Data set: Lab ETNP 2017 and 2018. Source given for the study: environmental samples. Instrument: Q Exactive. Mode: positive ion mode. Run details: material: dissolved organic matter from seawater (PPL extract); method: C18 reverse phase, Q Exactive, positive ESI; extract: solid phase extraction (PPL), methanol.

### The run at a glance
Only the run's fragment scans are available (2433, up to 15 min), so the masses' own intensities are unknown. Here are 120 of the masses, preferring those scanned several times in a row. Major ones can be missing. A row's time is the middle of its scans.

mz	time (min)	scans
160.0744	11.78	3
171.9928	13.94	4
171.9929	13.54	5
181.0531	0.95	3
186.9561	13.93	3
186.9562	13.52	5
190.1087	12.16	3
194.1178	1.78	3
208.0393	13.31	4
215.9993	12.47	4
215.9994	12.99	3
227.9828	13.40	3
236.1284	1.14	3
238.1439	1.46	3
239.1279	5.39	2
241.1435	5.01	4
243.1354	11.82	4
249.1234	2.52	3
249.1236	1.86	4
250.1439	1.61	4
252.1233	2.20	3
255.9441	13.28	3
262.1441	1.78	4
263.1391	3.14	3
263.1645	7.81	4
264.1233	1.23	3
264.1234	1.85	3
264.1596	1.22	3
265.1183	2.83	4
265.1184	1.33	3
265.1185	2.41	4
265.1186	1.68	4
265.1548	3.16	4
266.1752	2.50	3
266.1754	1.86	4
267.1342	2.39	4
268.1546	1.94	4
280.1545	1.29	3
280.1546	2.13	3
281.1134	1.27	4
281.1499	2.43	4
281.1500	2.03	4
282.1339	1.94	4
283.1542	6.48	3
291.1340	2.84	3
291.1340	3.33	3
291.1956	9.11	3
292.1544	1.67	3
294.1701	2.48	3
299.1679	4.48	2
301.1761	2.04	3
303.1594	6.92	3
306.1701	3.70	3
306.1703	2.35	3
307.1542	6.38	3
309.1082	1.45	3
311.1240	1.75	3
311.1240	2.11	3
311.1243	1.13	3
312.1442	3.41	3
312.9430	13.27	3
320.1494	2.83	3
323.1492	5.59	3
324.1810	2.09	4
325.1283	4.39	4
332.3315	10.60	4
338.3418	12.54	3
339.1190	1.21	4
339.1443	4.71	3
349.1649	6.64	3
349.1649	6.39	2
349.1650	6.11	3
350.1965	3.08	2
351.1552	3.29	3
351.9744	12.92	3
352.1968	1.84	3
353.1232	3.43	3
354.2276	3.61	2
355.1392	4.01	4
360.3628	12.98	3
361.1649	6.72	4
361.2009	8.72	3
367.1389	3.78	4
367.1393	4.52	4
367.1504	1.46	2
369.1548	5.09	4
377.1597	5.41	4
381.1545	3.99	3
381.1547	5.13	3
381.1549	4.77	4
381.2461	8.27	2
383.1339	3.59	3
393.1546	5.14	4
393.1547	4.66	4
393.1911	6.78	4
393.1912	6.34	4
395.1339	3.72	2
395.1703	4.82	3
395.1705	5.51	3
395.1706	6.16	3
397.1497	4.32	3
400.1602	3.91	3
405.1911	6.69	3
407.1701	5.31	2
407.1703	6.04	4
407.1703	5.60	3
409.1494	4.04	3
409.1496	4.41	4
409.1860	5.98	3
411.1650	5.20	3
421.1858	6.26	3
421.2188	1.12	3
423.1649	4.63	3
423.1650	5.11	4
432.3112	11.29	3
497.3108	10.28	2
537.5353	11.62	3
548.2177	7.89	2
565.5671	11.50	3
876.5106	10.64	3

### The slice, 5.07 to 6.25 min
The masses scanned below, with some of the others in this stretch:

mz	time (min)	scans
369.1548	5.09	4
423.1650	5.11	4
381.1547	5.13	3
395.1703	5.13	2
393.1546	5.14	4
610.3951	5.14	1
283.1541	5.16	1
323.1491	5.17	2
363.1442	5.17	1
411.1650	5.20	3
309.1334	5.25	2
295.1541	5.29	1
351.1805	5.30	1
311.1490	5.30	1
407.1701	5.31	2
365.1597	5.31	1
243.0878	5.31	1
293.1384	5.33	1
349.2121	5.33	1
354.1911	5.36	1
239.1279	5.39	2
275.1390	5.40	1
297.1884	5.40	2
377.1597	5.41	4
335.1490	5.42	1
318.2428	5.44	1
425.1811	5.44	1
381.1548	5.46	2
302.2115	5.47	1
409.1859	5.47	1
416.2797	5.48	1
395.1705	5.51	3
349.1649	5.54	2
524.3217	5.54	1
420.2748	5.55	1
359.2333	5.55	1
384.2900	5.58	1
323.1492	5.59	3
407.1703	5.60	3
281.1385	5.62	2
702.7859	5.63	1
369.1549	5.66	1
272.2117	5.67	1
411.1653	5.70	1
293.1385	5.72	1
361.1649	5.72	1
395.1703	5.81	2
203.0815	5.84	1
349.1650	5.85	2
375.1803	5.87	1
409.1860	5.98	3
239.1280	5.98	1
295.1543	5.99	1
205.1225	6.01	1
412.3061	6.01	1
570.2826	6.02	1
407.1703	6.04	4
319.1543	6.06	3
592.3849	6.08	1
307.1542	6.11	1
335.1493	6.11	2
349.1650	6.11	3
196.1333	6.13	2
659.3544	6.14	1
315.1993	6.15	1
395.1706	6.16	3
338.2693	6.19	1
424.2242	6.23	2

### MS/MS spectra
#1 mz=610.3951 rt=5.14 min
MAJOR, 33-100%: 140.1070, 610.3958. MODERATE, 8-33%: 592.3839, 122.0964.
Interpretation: Tentative composition C33H56NO9+.
Assigned peaks:
610.3958 = C33H56NO9+ (precursor)
592.3839 = C33H54NO8+ loss of H2O
140.1070 = C8H14NO+
122.0964 = C8H12N+

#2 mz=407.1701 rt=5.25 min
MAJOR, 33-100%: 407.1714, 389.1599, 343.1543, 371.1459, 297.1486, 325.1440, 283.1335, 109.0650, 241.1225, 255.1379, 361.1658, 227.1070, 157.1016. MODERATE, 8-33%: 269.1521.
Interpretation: Likely formula C21H26O8 ([M+H]+, ion C21H27O8+).
Assigned peaks:
407.1714 = C21H27O8+ (precursor)
389.1599 = C21H25O7+ loss of H2O
361.1658 = C20H25O6+ loss of CH2O2
343.1543 = C20H23O5+ loss of CH2O2 + H2O
325.1440 = C20H21O4+
297.1486 = C19H21O3+ loss of C2H6O5
283.1335 = C18H19O3+ loss of C3H8O5
255.1379 = C17H19O2+ loss of C4H8O6
241.1225 = C16H17O2+ loss of C5H10O6
227.1070 = C15H15O2+ loss of C6H12O6
157.1016 = C12H13+
109.0650 = C7H9O+

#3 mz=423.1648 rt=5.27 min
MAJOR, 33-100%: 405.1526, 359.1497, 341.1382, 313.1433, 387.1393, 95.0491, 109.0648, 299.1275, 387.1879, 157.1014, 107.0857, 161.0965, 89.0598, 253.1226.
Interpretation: Likely formula C21H26O9 ([M+H]+, ion C21H27O9+).
Assigned peaks:
359.1497 = C20H23O6+ loss of CH2O2 + H2O
341.1382 = C20H21O5+
313.1433 = C19H21O4+ loss of C2H6O5
299.1275 = C18H19O4+ loss of C3H8O5
253.1226 = C17H17O2+ loss of C4H10O7
161.0965 = C11H13O+
157.1014 = C12H13+
109.0648 = C7H9O+
107.0857 = C8H11+
95.0491 = C6H7O+
89.0598 = C4H9O2+

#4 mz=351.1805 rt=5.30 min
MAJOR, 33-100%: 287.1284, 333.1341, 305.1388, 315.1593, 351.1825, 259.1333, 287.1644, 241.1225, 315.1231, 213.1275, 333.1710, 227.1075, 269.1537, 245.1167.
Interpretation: Likely formula C19H26O6 ([M+H]+, ion C19H27O6+).
Assigned peaks:
351.1825 = C19H27O6+ (precursor)
333.1710 = C19H25O5+ loss of H2O
315.1593 = C19H23O4+ loss of 2 H2O
305.1388 = C17H21O5+ loss of C2H6O
287.1644 = C18H23O3+ loss of CH2O2 + H2O
287.1284 = C17H19O4+
269.1537 = C18H21O2+
259.1333 = C16H19O3+ loss of C3H8O3
245.1167 = C15H17O3+ loss of C4H10O3
241.1225 = C16H17O2+
213.1275 = C15H17O+ loss of C4H10O5

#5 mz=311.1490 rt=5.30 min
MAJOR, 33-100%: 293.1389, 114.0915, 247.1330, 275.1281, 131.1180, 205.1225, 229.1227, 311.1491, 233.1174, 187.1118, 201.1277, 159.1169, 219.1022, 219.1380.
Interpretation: Likely formula C16H22O6 ([M+H]+, ion C16H23O6+).
Assigned peaks:
311.1491 = C16H23O6+ (precursor)
293.1389 = C16H21O5+ loss of H2O
275.1281 = C16H19O4+ loss of 2 H2O
247.1330 = C15H19O3+ loss of CH2O2 + H2O
233.1174 = C14H17O3+ loss of C2H6O3
229.1227 = C15H17O2+
219.1380 = C14H19O2+ loss of C2H4O4
219.1022 = C13H15O3+ loss of C3H8O3
205.1225 = C13H17O2+ loss of C3H6O4
201.1277 = C14H17O+ loss of C2H6O5
187.1118 = C13H15O+ loss of C3H8O5
159.1169 = C12H15+ loss of C4H8O6

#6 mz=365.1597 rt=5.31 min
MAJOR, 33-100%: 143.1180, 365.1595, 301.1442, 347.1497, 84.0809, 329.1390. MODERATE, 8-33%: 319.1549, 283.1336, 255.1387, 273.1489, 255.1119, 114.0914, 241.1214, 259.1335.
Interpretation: Losses from the precursor: H2O to 347.1497, 2 H2O to 329.1390, CH2O2 to 319.1549, CH2O2 + H2O to 301.1442. Fragments with one fitting formula: 143.1180 C7H15N2O+, 114.0914 C6H12NO+, 84.0809 C5H10N+. Candidate ion formulas, none certain: C20H21N4O3+ 0.16. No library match.

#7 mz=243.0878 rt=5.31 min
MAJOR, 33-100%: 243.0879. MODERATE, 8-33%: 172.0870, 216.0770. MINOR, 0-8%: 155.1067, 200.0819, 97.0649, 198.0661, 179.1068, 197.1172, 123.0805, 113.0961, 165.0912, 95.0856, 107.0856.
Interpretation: [M+H]+ of C12H10N4O2; probably lumichrome, Cc1cc2nc3[nH]c(=O)[nH]c(=O)c3nc2cc1C or a near isomer.
Assigned peaks:
243.0879 = C12H11N4O2+ (precursor)
216.0770 = C11H10N3O2+ loss of HCN
200.0819 = C11H10N3O+ loss of HNCO
198.0661 = C11H8N3O+ loss of CH3NO
172.0870 = C10H10N3+ loss of C2HNO2

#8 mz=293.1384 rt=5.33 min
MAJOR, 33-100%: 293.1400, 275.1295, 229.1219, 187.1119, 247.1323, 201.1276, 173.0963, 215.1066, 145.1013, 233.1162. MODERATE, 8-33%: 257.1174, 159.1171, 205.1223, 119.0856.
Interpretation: Elutes with scan 5, and together they fit one molecule, C16H22O6, as [M+H]+ there and [M+H-H2O]+ here. The ion is then C16H21O5+.
Assigned peaks:
293.1400 = C16H21O5+ (precursor)
257.1174 = C16H17O3+ loss of 2 H2O
247.1323 = C15H19O3+ loss of CH2O2
229.1219 = C15H17O2+ loss of CH2O2 + H2O
215.1066 = C14H15O2+ loss of C2H6O3
205.1223 = C13H17O2+ loss of C3H4O3
201.1276 = C14H17O+ loss of C2H4O4
187.1119 = C13H15O+ loss of C3H6O4
173.0963 = C12H13O+ loss of C4H8O4
159.1171 = C12H15+ loss of C4H6O5
119.0856 = C9H11+ loss of C7H10O5

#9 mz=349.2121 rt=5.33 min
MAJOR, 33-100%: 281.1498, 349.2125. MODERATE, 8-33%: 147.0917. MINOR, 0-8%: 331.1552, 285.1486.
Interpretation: Tentative composition C19H29N2O4+.
Assigned peaks:
349.2125 = C19H29N2O4+ (precursor)
285.1486 = C18H21O3+
281.1498 = C14H21N2O4+ loss of C5H8
147.0917 = C9H11N2+

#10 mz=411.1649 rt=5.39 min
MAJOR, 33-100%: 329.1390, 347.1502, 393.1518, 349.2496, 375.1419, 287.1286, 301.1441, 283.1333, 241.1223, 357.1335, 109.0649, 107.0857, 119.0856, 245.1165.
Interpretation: [M+H]+ of C20H26O9; a weak lead is Bruceine D, CC1=CC(=O)C(O)C2(C)C1CC1OC(=O)C(O)C3(O)C4(C)OCC13C2C(O)C4O or something close to it.
Assigned peaks:
357.1335 = C20H21O6+ loss of 3 H2O
347.1502 = C19H23O6+ loss of CH2O2 + H2O
329.1390 = C19H21O5+
301.1441 = C18H21O4+ loss of C2H6O5
287.1286 = C17H19O4+ loss of C3H8O5
283.1333 = C18H19O3+
245.1165 = C15H17O3+ loss of C5H10O6
241.1223 = C16H17O2+ loss of C4H10O7
119.0856 = C9H11+
109.0649 = C7H9O+
107.0857 = C8H11+

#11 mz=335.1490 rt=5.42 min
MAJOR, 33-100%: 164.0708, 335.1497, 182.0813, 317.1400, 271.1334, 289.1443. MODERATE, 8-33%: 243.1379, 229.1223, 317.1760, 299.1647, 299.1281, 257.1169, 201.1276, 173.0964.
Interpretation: The ion is C18H23O6+.
Assigned peaks:
335.1497 = C18H23O6+ (precursor)
299.1281 = C18H19O4+ loss of 2 H2O
289.1443 = C17H21O4+ loss of CH2O2
271.1334 = C17H19O3+ loss of CH2O2 + H2O
257.1169 = C16H17O3+ loss of C2H6O3
243.1379 = C16H19O2+ loss of C2H4O4
229.1223 = C15H17O2+ loss of C3H6O4
201.1276 = C14H17O+ loss of C4H6O5
173.0964 = C12H13O+ loss of C6H10O5

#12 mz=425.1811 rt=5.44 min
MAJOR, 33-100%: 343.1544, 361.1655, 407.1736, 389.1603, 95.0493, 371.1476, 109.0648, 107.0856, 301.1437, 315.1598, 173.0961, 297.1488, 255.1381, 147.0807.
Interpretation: Likely formula C21H28O9 ([M+H]+, ion C21H29O9+). Class: Prenol lipids.
Assigned peaks:
389.1603 = C21H25O7+ loss of 2 H2O
361.1655 = C20H25O6+ loss of CH2O2 + H2O
343.1544 = C20H23O5+
315.1598 = C19H23O4+ loss of C2H6O5
301.1437 = C18H21O4+ loss of C3H8O5
297.1488 = C19H21O3+
255.1381 = C17H19O2+ loss of C4H10O7
173.0961 = C12H13O+
147.0807 = C10H11O+
109.0648 = C7H9O+
107.0856 = C8H11+
95.0493 = C6H7O+

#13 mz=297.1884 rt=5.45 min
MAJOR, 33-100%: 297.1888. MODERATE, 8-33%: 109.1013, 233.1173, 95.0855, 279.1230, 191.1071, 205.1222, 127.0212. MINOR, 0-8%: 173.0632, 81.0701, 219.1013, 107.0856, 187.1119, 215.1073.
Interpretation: Fragments with one fitting formula: 109.1013 C8H13+, 107.0856 C8H11+, 95.0855 C7H11+, 81.0701 C6H9+. No formula scored well. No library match.

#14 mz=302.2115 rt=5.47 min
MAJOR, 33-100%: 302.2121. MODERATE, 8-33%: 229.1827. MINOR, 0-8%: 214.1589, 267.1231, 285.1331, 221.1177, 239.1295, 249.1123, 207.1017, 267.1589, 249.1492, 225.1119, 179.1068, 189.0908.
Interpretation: No formula scored well. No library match.

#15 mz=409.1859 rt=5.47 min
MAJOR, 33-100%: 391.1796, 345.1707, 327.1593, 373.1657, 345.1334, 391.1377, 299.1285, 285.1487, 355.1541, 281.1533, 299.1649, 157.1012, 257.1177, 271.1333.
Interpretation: Likely formula C21H28O8 ([M+H]+, ion C21H29O8+).
Assigned peaks:
373.1657 = C21H25O6+ loss of 2 H2O
355.1541 = C21H23O5+ loss of 3 H2O
345.1707 = C20H25O5+ loss of CH2O2 + H2O
345.1334 = C19H21O6+
327.1593 = C20H23O4+
299.1649 = C19H23O3+ loss of C2H6O5
299.1285 = C18H19O4+
285.1487 = C18H21O3+ loss of C3H8O5
281.1533 = C19H21O2+
271.1333 = C17H19O3+ loss of C4H10O5
257.1177 = C16H17O3+ loss of C5H12O5
157.1012 = C12H13+

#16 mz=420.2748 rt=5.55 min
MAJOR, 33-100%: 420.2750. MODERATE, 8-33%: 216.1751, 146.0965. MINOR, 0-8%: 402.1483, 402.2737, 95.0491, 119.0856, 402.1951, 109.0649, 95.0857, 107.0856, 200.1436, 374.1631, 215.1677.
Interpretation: Likely formula C24H37NO5 ([M+H]+, ion C24H38NO5+).
Assigned peaks:
420.2750 = C24H38NO5+ (precursor)
216.1751 = C15H22N+
200.1436 = C14H18N+
146.0965 = C10H12N+
119.0856 = C9H11+
109.0649 = C7H9O+
107.0856 = C8H11+
95.0857 = C7H11+
95.0491 = C6H7O+

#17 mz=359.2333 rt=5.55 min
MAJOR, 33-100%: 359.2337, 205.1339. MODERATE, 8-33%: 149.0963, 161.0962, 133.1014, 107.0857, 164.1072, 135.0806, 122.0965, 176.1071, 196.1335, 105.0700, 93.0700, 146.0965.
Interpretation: Likely formula C21H30N2O3 ([M+H]+, ion C21H31N2O3+).
Assigned peaks:
359.2337 = C21H31N2O3+ (precursor)
205.1339 = C12H17N2O+ loss of C9H14O2
196.1335 = C11H18NO2+ loss of C10H13NO
176.1071 = C11H14NO+ loss of C10H17NO2
164.1072 = C10H14NO+ loss of C11H17NO2
161.0962 = C11H13O+ loss of C10H18N2O2
149.0963 = C10H13O+
146.0965 = C10H12N+
135.0806 = C9H11O+
122.0965 = C8H12N+
107.0857 = C8H11+
105.0700 = C8H9+
93.0700 = C7H9+

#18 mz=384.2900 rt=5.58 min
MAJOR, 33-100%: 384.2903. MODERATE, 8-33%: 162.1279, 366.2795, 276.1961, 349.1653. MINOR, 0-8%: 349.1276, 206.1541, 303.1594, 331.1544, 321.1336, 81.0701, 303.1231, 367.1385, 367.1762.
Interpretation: Tentative composition C25H38NO2+.
Assigned peaks:
384.2903 = C25H38NO2+ (precursor)
366.2795 = C25H36NO+ loss of H2O
276.1961 = C17H26NO2+ loss of C8H12
206.1541 = C13H20NO+ loss of C12H18O
162.1279 = C11H16N+
81.0701 = C6H9+

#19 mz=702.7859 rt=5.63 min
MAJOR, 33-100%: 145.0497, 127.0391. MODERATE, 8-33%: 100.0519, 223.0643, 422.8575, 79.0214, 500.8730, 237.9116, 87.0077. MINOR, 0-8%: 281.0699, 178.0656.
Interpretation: Fragments with one fitting formula: 145.0497 C6H9O4+, 127.0391 C6H7O3+, 87.0077 C3H3O3+. No formula scored well. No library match.

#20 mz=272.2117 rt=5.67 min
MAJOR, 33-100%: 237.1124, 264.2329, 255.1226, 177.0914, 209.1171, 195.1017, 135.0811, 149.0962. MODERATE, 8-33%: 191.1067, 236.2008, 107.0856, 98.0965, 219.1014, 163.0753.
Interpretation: Fragments with one fitting formula: 107.0856 C8H11+, 98.0965 C6H12N+. No formula scored well. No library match.

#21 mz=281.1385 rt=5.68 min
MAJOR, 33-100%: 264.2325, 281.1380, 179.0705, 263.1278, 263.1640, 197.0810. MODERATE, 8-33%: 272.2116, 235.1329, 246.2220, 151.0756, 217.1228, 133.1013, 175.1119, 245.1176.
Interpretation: Likely formula C15H20O5 ([M+H]+, ion C15H21O5+).
Assigned peaks:
281.1380 = C15H21O5+ (precursor)
263.1278 = C15H19O4+ loss of H2O
245.1176 = C15H17O3+ loss of 2 H2O
235.1329 = C14H19O3+ loss of CH2O2
217.1228 = C14H17O2+ loss of CH2O2 + H2O
197.0810 = C10H13O4+ loss of C5H8O
179.0705 = C10H11O3+ loss of C5H10O2
175.1119 = C12H15O+ loss of C3H6O4
151.0756 = C9H11O2+ loss of C6H10O3

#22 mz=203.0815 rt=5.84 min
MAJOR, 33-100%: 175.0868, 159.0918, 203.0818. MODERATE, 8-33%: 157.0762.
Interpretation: Likely formula C11H10N2O2 ([M+H]+, ion C11H11N2O2+).
Structure candidates for C11H10N2O2 [M+H]+, most likely first:
6,7-dimethylquinoxaline-2-carboxylic acid, Cc1cc2ncc(C(=O)O)nc2cc1C, p=0.29
other, p=0.71
Assigned peaks:
203.0818 = C11H11N2O2+ (precursor)
175.0868 = C10H11N2O+ loss of CO
159.0918 = C10H11N2+ loss of CO2
157.0762 = C10H9N2+ loss of CH2O2

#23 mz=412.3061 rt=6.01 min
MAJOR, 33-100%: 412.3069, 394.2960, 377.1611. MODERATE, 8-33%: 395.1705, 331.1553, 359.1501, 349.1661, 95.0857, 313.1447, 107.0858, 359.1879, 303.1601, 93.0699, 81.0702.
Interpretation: Losses from the precursor: H2O to 394.2960. Fragments with one fitting formula: 107.0858 C8H11+, 95.0857 C7H11+, 93.0699 C7H9+, 81.0702 C6H9+. No formula scored well. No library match.

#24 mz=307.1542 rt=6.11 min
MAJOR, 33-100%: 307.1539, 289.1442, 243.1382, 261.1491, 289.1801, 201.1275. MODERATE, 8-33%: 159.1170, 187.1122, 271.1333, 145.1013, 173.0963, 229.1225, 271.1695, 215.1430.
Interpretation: The ion is C17H23O5+.
Assigned peaks:
307.1539 = C17H23O5+ (precursor)
289.1442 = C17H21O4+ loss of H2O
271.1333 = C17H19O3+ loss of 2 H2O
261.1491 = C16H21O3+ loss of CH2O2
243.1382 = C16H19O2+ loss of CH2O2 + H2O
229.1225 = C15H17O2+ loss of C2H6O3
215.1430 = C15H19O+ loss of C2H4O4
201.1275 = C14H17O+ loss of C3H6O4
187.1122 = C13H15O+ loss of C4H8O4
173.0963 = C12H13O+ loss of C5H10O4
159.1170 = C12H15+ loss of C5H8O5

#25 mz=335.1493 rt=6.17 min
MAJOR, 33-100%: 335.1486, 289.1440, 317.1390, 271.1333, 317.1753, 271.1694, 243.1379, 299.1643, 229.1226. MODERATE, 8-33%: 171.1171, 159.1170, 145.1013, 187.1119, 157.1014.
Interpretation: Likely formula C18H22O6 ([M+H]+, ion C18H23O6+).
Assigned peaks:
335.1486 = C18H23O6+ (precursor)
317.1390 = C18H21O5+ loss of H2O
289.1440 = C17H21O4+ loss of CH2O2
271.1333 = C17H19O3+ loss of CH2O2 + H2O
243.1379 = C16H19O2+ loss of C2H4O4
229.1226 = C15H17O2+ loss of C3H6O4
187.1119 = C13H15O+ loss of C5H8O5
171.1171 = C13H15+ loss of C5H8O6
159.1170 = C12H15+ loss of C6H8O6
157.1014 = C12H13+ loss of C6H10O6

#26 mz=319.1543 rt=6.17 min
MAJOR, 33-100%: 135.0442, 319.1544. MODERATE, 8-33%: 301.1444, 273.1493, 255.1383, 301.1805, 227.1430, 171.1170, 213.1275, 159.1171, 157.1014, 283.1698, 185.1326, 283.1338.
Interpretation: The ion is C18H23O5+.
Assigned peaks:
319.1544 = C18H23O5+ (precursor)
301.1444 = C18H21O4+ loss of H2O
283.1338 = C18H19O3+ loss of 2 H2O
273.1493 = C17H21O3+ loss of CH2O2
255.1383 = C17H19O2+ loss of CH2O2 + H2O
227.1430 = C16H19O+ loss of C2H4O4
213.1275 = C15H17O+ loss of C3H6O4
185.1326 = C14H17+ loss of C4H6O5
171.1170 = C13H15+ loss of C5H8O5
159.1171 = C12H15+ loss of C6H8O5
157.1014 = C12H13+ loss of C6H10O5
135.0442 = C8H7O2+ loss of C10H16O3

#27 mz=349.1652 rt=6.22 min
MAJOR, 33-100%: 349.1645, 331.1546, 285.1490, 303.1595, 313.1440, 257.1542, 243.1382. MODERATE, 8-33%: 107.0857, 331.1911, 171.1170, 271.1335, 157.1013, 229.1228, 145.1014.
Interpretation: The ion is C19H25O6+.
Assigned peaks:
349.1645 = C19H25O6+ (precursor)
331.1546 = C19H23O5+ loss of H2O
313.1440 = C19H21O4+ loss of 2 H2O
303.1595 = C18H23O4+ loss of CH2O2
285.1490 = C18H21O3+ loss of CH2O2 + H2O
271.1335 = C17H19O3+ loss of C2H6O3
257.1542 = C17H21O2+ loss of C2H4O4
243.1382 = C16H19O2+ loss of C3H6O4
229.1228 = C15H17O2+ loss of C4H8O4
171.1170 = C13H15+ loss of C6H10O6
157.1013 = C12H13+ loss of C7H12O6
107.0857 = C8H11+

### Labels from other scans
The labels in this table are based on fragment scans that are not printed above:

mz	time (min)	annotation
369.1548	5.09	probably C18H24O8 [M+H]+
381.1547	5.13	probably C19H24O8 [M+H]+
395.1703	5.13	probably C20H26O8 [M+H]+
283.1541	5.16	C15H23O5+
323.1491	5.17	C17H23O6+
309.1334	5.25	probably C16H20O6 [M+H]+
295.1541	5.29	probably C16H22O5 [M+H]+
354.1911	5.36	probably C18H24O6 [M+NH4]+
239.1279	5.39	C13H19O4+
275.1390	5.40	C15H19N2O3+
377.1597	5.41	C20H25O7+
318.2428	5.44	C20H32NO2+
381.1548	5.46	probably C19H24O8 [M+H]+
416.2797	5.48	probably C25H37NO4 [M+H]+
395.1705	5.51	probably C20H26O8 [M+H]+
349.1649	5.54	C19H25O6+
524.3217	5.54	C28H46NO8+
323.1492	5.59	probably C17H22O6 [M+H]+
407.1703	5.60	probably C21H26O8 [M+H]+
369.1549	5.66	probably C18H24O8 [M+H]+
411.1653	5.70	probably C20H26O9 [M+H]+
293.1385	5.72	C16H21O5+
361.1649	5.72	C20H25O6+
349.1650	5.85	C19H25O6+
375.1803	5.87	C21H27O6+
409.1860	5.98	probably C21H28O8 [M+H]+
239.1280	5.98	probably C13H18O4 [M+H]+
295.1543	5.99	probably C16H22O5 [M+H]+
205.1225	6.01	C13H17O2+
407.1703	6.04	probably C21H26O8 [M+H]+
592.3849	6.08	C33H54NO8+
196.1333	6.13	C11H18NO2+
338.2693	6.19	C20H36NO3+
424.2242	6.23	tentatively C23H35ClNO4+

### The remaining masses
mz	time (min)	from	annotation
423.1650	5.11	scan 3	probably C21H26O9 [M+H]+
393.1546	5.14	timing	probably [M+H-H2O]+ of the molecule that gives 411.1650 (tentatively Bruceine D or an isomer)
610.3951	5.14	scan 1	tentatively C33H56NO9+
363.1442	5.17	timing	probably [M+H-H2O]+ of the molecule that gives 381.1547 (C19H24O8)
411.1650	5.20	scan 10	tentatively Bruceine D or an isomer, C20H26O9 [M+H]+
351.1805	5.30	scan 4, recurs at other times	probably C19H26O6 [M+H]+ (perhaps background, or a peak's tail)
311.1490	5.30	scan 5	probably C16H22O6 [M+H]+
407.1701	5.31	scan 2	probably C21H26O8 [M+H]+
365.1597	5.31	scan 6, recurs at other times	not assigned (perhaps background, or a peak's tail)
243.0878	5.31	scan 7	likely lumichrome or an isomer, C12H10N4O2 [M+H]+
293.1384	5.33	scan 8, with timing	probably [M+H-H2O]+ of the molecule that gives 311.1490 (C16H22O6)
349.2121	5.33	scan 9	tentatively C19H29N2O4+
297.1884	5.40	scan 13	not assigned
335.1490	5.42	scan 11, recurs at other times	C18H23O6+ (perhaps background, or a peak's tail)
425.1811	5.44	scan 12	probably C21H28O9 [M+H]+
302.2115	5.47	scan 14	not assigned
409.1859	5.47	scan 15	probably C21H28O8 [M+H]+
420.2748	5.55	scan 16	probably C24H37NO5 [M+H]+
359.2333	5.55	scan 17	probably C21H30N2O3 [M+H]+
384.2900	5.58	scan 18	tentatively C25H38NO2+
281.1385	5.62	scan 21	probably C15H20O5 [M+H]+
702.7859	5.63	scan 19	not assigned
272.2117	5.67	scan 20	not assigned
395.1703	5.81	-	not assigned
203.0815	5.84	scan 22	probably C11H10N2O2 [M+H]+
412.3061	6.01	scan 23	not assigned
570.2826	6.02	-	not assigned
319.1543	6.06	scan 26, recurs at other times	C18H23O5+ (perhaps background, or a peak's tail)
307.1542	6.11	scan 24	C17H23O5+
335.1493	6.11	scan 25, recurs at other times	probably C18H22O6 [M+H]+ (perhaps background, or a peak's tail)
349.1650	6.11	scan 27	C19H25O6+
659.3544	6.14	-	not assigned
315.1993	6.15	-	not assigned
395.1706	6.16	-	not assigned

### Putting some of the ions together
- At 5.13 min, 2 masses probably come from one molecule, C19H24O8: 381.1547 [M+H]+ and 363.1442 [M+H-H2O]+.
- At 5.20 min, 2 masses probably come from one molecule, tentatively Bruceine D or an isomer (C20H26O9): 411.1650 [M+H]+ and 393.1546 [M+H-H2O]+.
- At 5.30 min, 2 masses probably come from one molecule, C16H22O6: 311.1490 [M+H]+ and 293.1384 [M+H-H2O]+.